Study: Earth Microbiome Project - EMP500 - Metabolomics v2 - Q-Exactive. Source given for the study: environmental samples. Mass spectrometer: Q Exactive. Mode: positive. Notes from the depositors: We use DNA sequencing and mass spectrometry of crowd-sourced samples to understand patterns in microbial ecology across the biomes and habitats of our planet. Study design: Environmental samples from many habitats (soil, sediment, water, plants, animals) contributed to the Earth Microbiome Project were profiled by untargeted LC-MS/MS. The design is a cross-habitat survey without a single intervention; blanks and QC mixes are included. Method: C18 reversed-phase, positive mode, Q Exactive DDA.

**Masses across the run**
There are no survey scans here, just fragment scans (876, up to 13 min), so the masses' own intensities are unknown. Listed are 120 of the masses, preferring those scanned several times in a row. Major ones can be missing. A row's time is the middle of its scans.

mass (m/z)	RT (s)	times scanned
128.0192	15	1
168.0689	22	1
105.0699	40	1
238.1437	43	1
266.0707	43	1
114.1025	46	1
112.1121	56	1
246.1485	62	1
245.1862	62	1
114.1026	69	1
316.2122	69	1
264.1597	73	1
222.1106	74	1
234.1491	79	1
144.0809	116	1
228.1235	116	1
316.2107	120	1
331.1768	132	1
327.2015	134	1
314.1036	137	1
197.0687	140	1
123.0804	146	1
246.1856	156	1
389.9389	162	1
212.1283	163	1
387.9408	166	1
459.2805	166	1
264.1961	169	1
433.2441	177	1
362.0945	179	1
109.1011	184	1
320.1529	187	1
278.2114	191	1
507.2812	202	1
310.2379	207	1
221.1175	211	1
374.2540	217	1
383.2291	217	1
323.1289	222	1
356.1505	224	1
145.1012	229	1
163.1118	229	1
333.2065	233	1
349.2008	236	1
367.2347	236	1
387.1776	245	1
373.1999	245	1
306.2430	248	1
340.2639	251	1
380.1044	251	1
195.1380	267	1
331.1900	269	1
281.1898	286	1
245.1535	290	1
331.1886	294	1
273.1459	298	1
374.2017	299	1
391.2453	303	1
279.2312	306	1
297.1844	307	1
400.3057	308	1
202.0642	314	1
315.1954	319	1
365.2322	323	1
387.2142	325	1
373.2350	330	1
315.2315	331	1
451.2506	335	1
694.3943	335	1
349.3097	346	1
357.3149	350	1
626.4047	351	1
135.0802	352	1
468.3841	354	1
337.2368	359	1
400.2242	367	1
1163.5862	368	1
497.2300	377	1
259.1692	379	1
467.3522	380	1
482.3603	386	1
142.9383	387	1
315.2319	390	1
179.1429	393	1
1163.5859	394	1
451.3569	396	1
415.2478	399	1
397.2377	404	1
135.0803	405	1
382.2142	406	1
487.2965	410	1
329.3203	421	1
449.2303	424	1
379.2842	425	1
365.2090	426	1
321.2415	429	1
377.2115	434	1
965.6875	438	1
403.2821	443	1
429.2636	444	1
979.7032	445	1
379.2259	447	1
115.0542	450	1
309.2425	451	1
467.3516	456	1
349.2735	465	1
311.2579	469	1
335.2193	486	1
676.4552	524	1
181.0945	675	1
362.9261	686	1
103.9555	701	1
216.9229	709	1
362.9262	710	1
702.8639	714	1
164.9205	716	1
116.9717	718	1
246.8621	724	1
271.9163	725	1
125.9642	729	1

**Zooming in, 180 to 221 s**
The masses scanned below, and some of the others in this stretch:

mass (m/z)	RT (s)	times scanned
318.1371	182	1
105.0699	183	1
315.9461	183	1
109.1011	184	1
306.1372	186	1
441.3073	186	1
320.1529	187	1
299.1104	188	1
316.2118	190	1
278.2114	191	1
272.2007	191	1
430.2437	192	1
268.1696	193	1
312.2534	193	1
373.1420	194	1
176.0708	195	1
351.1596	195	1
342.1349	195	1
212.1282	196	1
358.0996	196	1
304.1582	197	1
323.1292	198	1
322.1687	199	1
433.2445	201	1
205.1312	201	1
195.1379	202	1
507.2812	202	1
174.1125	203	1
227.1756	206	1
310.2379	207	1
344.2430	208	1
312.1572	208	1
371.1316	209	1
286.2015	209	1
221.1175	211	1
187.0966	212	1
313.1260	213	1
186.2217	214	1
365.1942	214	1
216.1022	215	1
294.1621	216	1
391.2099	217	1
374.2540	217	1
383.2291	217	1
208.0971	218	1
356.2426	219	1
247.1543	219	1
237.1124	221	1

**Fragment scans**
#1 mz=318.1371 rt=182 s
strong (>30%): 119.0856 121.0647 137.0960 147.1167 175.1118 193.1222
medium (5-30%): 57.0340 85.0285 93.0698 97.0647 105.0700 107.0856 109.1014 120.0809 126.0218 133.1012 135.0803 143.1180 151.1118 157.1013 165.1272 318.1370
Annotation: Tentative composition C14H24NO5S+. Confidence 0.55.
Annotated peaks: 57.0340: C3H5O+; 85.0285: C4H5O2+; 93.0698: C7H9+; 97.0647: C6H9O+; 105.0700: C8H9+; 107.0856: C8H11+; 109.1014: C8H13+; 119.0856: C9H11+; 120.0809: C8H10N+; 121.0647: C8H9O+; 126.0218: C2H8NO3S+; 133.1012: C10H13+; 135.0803: C9H11O+; 137.0960: C9H13O+; 147.1167: C11H15+; 151.1118: C10H15O+; 157.1013: C12H13+; 165.1272: C11H17O+; 175.1118: C12H15O+; 193.1222: C12H17O2+; 318.1370: C14H24NO5S+ (precursor)

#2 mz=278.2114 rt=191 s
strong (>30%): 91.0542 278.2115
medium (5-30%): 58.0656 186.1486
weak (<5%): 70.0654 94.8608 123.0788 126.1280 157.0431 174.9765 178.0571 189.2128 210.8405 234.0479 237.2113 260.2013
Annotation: Ion C17H28NO2+, likely [M]+ of C17H28NO2; structure open. Confidence 0.88.
Annotated peaks: 58.0656: C3H8N+; 70.0654: C4H8N+; 91.0542: C7H7+; 186.1486: C10H20NO2+ (C7H8 lost); 278.2115: C17H28NO2+ (precursor)
Chance of each structure: C[N+](C)(CCCCCCCC(=O)O)Cc1ccccc1 as [M]+ (in silico) 18%; 10-(benzylamino)decanoic acid, O=C(O)CCCCCCCCCNCc1ccccc1 as [M+H]+ 4%; something else 78%

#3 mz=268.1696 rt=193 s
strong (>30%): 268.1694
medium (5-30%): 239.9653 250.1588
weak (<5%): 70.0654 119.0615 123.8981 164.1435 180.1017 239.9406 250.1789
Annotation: Ion C18H22NO+, likely [M+H]+ of C18H21NO; structure open. Confidence 0.95.
Annotated peaks: 70.0654: C4H8N+; 250.1588: C18H20N+ (H2O lost); 268.1694: C18H22NO+ (precursor)
Chance of each structure for C18H21NO [M+H]+: Azacyclonol, OC(c1ccccc1)(c1ccccc1)C1CCNCC1 33%; Pipradrol, OC(c1ccccc1)(c1ccccc1)C1CCCCN1 11%; something else 56%

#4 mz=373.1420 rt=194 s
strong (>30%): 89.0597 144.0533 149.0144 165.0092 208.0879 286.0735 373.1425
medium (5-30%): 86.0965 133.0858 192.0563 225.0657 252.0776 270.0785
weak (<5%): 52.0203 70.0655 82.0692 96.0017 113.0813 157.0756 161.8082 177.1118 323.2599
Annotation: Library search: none. Tentative formulas, best first: C16H25N2O6S+ 0.10. Fragments with one fitting formula: 133.0858 C6H13O3+, 89.0597 C4H9O2+, 86.0965 C5H12N+. Often a marker: 89.0597 (polyethylene glycol unit); isomers are possible.

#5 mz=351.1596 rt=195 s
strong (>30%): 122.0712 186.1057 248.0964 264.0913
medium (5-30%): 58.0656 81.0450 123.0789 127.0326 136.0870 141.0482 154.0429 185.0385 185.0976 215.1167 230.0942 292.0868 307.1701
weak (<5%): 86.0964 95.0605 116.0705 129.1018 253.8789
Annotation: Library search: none. Tentative formulas, best first: C15H23N6O2S+ 0.25. Precursor loses CO2 to 307.1701. Fragments with one fitting formula: 136.0870 C7H10N3+, 122.0712 C6H8N3+, 81.0450 C4H5N2+, 58.0656 C3H8N+.

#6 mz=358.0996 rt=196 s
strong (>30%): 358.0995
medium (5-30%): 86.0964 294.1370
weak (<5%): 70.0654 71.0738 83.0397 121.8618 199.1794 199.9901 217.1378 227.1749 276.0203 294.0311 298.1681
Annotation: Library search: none. No confident formula. Fragments with one fitting formula: 86.0964 C5H12N+, 70.0654 C4H8N+. Often a marker: 86.0964 (leucine or isoleucine immonium), 70.0654 (proline immonium); isomers are possible.

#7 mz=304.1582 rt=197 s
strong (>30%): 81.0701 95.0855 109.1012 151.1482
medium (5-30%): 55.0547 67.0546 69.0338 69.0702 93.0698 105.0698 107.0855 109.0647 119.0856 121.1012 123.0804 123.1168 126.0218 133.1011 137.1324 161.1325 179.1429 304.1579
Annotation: Composition C14H26NO4S+; not identified further. Confidence 1.00.
Annotated peaks: 55.0547: C4H7+; 67.0546: C5H7+; 69.0338: C4H5O+; 69.0702: C5H9+; 81.0701: C6H9+; 93.0698: C7H9+; 95.0855: C7H11+; 105.0698: C8H9+; 107.0855: C8H11+; 109.0647: C7H9O+; 109.1012: C8H13+; 119.0856: C9H11+; 121.1012: C9H13+; 123.0804: C8H11O+; 123.1168: C9H15+; 126.0218: C2H8NO3S+; 133.1011: C10H13+; 137.1324: C10H17+; 151.1482: C11H19+; 161.1325: C12H17+; 179.1429: C12H19O+; 304.1579: C14H26NO4S+ (precursor)

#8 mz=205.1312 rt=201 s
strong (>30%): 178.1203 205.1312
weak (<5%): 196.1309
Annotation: Composition C10H18N2NaO+; not identified further. Confidence 0.94.
Annotated peaks: 178.1203: C9H17NNaO+ (HCN lost); 205.1312: C10H18N2NaO+ (precursor)

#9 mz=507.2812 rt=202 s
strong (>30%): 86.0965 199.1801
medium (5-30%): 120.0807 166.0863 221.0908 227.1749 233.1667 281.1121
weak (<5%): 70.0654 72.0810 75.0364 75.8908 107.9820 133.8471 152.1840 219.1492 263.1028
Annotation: Ion C25H39N4O7+, likely [M+H]+ of C25H38N4O7; structure open. Confidence 0.96. Class: Polypeptides.
Annotated peaks: 70.0654: C4H8N+; 72.0810: C4H10N+; 86.0965: C5H12N+; 120.0807: C8H10N+; 166.0863: C9H12NO2+; 199.1801: C11H23N2O+; 219.1492: C13H19N2O+; 227.1749: C12H23N2O2+; 263.1028: C13H15N2O4+; 281.1121: C13H17N2O5+

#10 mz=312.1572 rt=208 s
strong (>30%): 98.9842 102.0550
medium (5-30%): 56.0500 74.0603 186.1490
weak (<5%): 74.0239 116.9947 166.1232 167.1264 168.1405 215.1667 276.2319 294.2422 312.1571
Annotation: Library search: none. Tentative formulas, best first: C12H27NO6P+ 0.19. Fragments with one fitting formula: 102.0550 C4H8NO2+, 74.0603 C3H8NO+, 56.0500 C3H6N+.

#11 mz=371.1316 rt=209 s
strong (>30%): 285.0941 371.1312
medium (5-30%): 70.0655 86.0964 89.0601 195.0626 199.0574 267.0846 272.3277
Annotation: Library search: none. No confident formula. Fragments with one fitting formula: 89.0601 C4H9O2+, 86.0964 C5H12N+, 70.0655 C4H8N+. Often a marker: 89.0601 (polyethylene glycol unit), 86.0964 (leucine or isoleucine immonium), 70.0655 (proline immonium); isomers are possible.

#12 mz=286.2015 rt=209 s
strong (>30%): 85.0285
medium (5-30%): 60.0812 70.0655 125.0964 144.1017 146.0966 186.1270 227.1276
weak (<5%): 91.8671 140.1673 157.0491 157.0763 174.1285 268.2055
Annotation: acylcarnitine; CAR 8:1; C15H27NO4; [M+H]+.
Annotated peaks: 60.0812: C3H10N+; 70.0655: C4H8N+; 85.0285: C4H5O2+; 125.0964: C8H13O+; 144.1017: C7H14NO2+; 146.0966: C10H12N+; 186.1270: C13H16N+; 227.1276: C12H19O4+ (C3H9N lost)

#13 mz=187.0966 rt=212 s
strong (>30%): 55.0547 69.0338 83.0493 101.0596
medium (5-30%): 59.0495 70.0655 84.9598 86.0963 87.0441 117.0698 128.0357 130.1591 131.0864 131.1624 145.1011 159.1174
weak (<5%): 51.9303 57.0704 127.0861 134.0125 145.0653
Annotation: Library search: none. No confident formula. Precursor loses C5H8O4 to 55.0547. Fragments with one fitting formula: 101.0596 C5H9O2+, 87.0441 C4H7O2+, 83.0493 C5H7O+, 70.0655 C4H8N+, 69.0338 C4H5O+, 59.0495 C3H7O+, 55.0547 C4H7+. Often a marker: 70.0655 (proline immonium); isomers are possible.

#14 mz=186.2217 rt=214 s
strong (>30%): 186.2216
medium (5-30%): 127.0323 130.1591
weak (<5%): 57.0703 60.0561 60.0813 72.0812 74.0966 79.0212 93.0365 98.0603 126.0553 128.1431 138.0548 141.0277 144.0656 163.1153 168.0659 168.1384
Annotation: Composition C12H28N+; not identified further. Confidence 0.98. Class: Organonitrogen compounds.
Annotated peaks: 57.0703: C4H9+; 60.0813: C3H10N+; 72.0812: C4H10N+; 74.0966: C4H12N+; 128.1431: C8H18N+ (C4H10 lost); 130.1591: C8H20N+ (C4H8 lost); 186.2216: C12H28N+ (precursor)

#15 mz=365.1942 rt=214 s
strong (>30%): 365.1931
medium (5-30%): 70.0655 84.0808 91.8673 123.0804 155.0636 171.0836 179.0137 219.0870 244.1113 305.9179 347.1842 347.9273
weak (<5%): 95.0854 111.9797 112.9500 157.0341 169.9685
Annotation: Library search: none. No confident formula. Precursor loses H2O to 347.1842. Fragments with one fitting formula: 123.0804 C8H11O+, 95.0854 C7H11+, 84.0808 C5H10N+, 70.0655 C4H8N+. Often a marker: 84.0808 (lysine or pipecolate immonium), 70.0655 (proline immonium); isomers are possible.

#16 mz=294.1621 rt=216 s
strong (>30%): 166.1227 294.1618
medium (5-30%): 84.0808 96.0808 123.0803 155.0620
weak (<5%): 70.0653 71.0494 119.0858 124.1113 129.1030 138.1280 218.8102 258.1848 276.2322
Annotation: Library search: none. Tentative formulas, best first: C17H25ClNO+ 0.33. Fragments with one fitting formula: 166.1227 C10H16NO+, 123.0803 C8H11O+, 96.0808 C6H10N+, 84.0808 C5H10N+, 71.0494 C4H7O+.

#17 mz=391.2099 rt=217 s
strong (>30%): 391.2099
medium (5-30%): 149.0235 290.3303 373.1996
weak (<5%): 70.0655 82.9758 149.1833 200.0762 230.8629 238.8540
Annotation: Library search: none. No confident formula. Precursor loses H2O to 373.1996. Fragments with one fitting formula: 70.0655 C4H8N+. Often a marker: 70.0655 (proline immonium); isomers are possible.

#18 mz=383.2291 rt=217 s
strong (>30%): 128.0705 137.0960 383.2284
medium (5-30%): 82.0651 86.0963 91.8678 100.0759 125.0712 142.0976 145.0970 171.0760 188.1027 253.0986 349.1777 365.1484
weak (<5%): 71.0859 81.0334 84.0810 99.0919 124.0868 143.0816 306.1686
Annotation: Tentative composition C18H31N4O5+. Another ion of the same compound would help confirm this. Confidence 0.52.
Annotated peaks: 71.0859: C5H11+; 81.0334: C5H5O+; 82.0651: C5H8N+; 84.0810: C5H10N+; 86.0963: C5H12N+; 99.0919: C5H11N2+; 100.0759: C5H10NO+; 124.0868: C6H10N3+; 125.0712: C6H9N2O+; 128.0705: C6H10NO2+; 137.0960: C9H13O+; 142.0976: C6H12N3O+; 145.0970: C6H13N2O2+; 171.0760: C7H11N2O3+; 188.1027: C7H14N3O3+; 383.2284: C18H31N4O5+ (precursor)

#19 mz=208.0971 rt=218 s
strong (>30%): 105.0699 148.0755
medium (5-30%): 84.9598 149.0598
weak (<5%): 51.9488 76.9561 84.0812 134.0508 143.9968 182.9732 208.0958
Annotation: Ion C11H14NO3+, likely [M+H]+ of C11H13NO3; structure open. Confidence 0.82.
Annotated peaks: 105.0699: C8H9+; 148.0755: C9H10NO+ (C2H4O2 lost); 149.0598: C9H9O2+ (C2H5NO lost); 208.0958: C11H14NO3+ (precursor)

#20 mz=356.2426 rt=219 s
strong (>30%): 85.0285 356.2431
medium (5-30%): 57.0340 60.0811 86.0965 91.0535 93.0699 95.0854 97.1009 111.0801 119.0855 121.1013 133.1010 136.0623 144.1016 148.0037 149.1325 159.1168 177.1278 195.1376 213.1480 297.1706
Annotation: acylcarnitine; CAR 12:2;O; C19H33NO5; [M+H]+.
Annotated peaks: 57.0340: C3H5O+; 60.0811: C3H10N+; 85.0285: C4H5O2+; 86.0965: C5H12N+; 91.0535: C7H7+; 93.0699: C7H9+; 95.0854: C7H11+; 97.1009: C7H13+; 111.0801: C7H11O+; 119.0855: C9H11+; 121.1013: C9H13+; 133.1010: C10H13+; 144.1016: C7H14NO2+; 149.1325: C11H17+; 159.1168: C12H15+; 177.1278: C12H17O+; 195.1376: C12H19O2+; 213.1480: C12H21O3+; 297.1706: C16H25O5+ (C3H9N lost); 356.2431: C19H34NO5+ (precursor)

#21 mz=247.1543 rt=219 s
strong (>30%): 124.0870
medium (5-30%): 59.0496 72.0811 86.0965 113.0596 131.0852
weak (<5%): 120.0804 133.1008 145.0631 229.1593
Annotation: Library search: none. No confident formula. Fragments with one fitting formula: 124.0870 C6H10N3+, 113.0596 C6H9O2+, 86.0965 C5H12N+, 72.0811 C4H10N+, 59.0496 C3H7O+.

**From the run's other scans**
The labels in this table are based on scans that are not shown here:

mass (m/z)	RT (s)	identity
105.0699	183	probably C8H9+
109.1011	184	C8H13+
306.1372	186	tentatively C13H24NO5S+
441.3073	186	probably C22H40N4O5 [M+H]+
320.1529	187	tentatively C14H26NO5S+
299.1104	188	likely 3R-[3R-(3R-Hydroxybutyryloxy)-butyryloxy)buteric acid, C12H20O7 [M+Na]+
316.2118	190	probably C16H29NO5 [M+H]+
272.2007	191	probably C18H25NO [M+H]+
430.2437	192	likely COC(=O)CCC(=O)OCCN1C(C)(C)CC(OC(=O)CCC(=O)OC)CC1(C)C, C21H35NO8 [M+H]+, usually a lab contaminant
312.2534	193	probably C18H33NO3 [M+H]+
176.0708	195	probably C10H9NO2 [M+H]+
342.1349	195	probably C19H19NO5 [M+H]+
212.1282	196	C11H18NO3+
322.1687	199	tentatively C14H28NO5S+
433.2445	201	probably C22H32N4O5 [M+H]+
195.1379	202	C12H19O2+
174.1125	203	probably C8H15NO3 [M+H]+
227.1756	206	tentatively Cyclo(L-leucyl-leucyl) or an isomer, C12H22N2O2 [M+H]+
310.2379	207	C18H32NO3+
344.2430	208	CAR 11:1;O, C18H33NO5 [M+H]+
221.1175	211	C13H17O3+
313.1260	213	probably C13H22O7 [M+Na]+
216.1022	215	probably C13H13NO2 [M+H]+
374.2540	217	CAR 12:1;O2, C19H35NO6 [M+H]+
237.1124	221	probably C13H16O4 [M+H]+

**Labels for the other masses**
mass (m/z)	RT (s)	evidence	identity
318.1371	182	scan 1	tentatively C14H24NO5S+
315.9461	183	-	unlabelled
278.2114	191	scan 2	probably C17H28NO2 [M]+
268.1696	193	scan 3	probably C18H21NO [M+H]+
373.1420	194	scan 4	unlabelled
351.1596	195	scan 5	unlabelled
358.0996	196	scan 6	unlabelled
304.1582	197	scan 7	C14H26NO4S+
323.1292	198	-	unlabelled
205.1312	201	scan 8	C10H18N2NaO+
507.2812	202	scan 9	probably C25H38N4O7 [M+H]+
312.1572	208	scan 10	unlabelled
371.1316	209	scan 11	unlabelled
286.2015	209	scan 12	CAR 8:1, C15H27NO4 [M+H]+
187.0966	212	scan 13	unlabelled
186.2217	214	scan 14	C12H28N+
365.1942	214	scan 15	unlabelled
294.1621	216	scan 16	unlabelled
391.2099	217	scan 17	unlabelled
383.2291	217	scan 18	tentatively C18H31N4O5+
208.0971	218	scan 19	probably C11H13NO3 [M+H]+
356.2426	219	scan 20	CAR 12:2;O, C19H33NO5 [M+H]+
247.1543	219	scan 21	unlabelled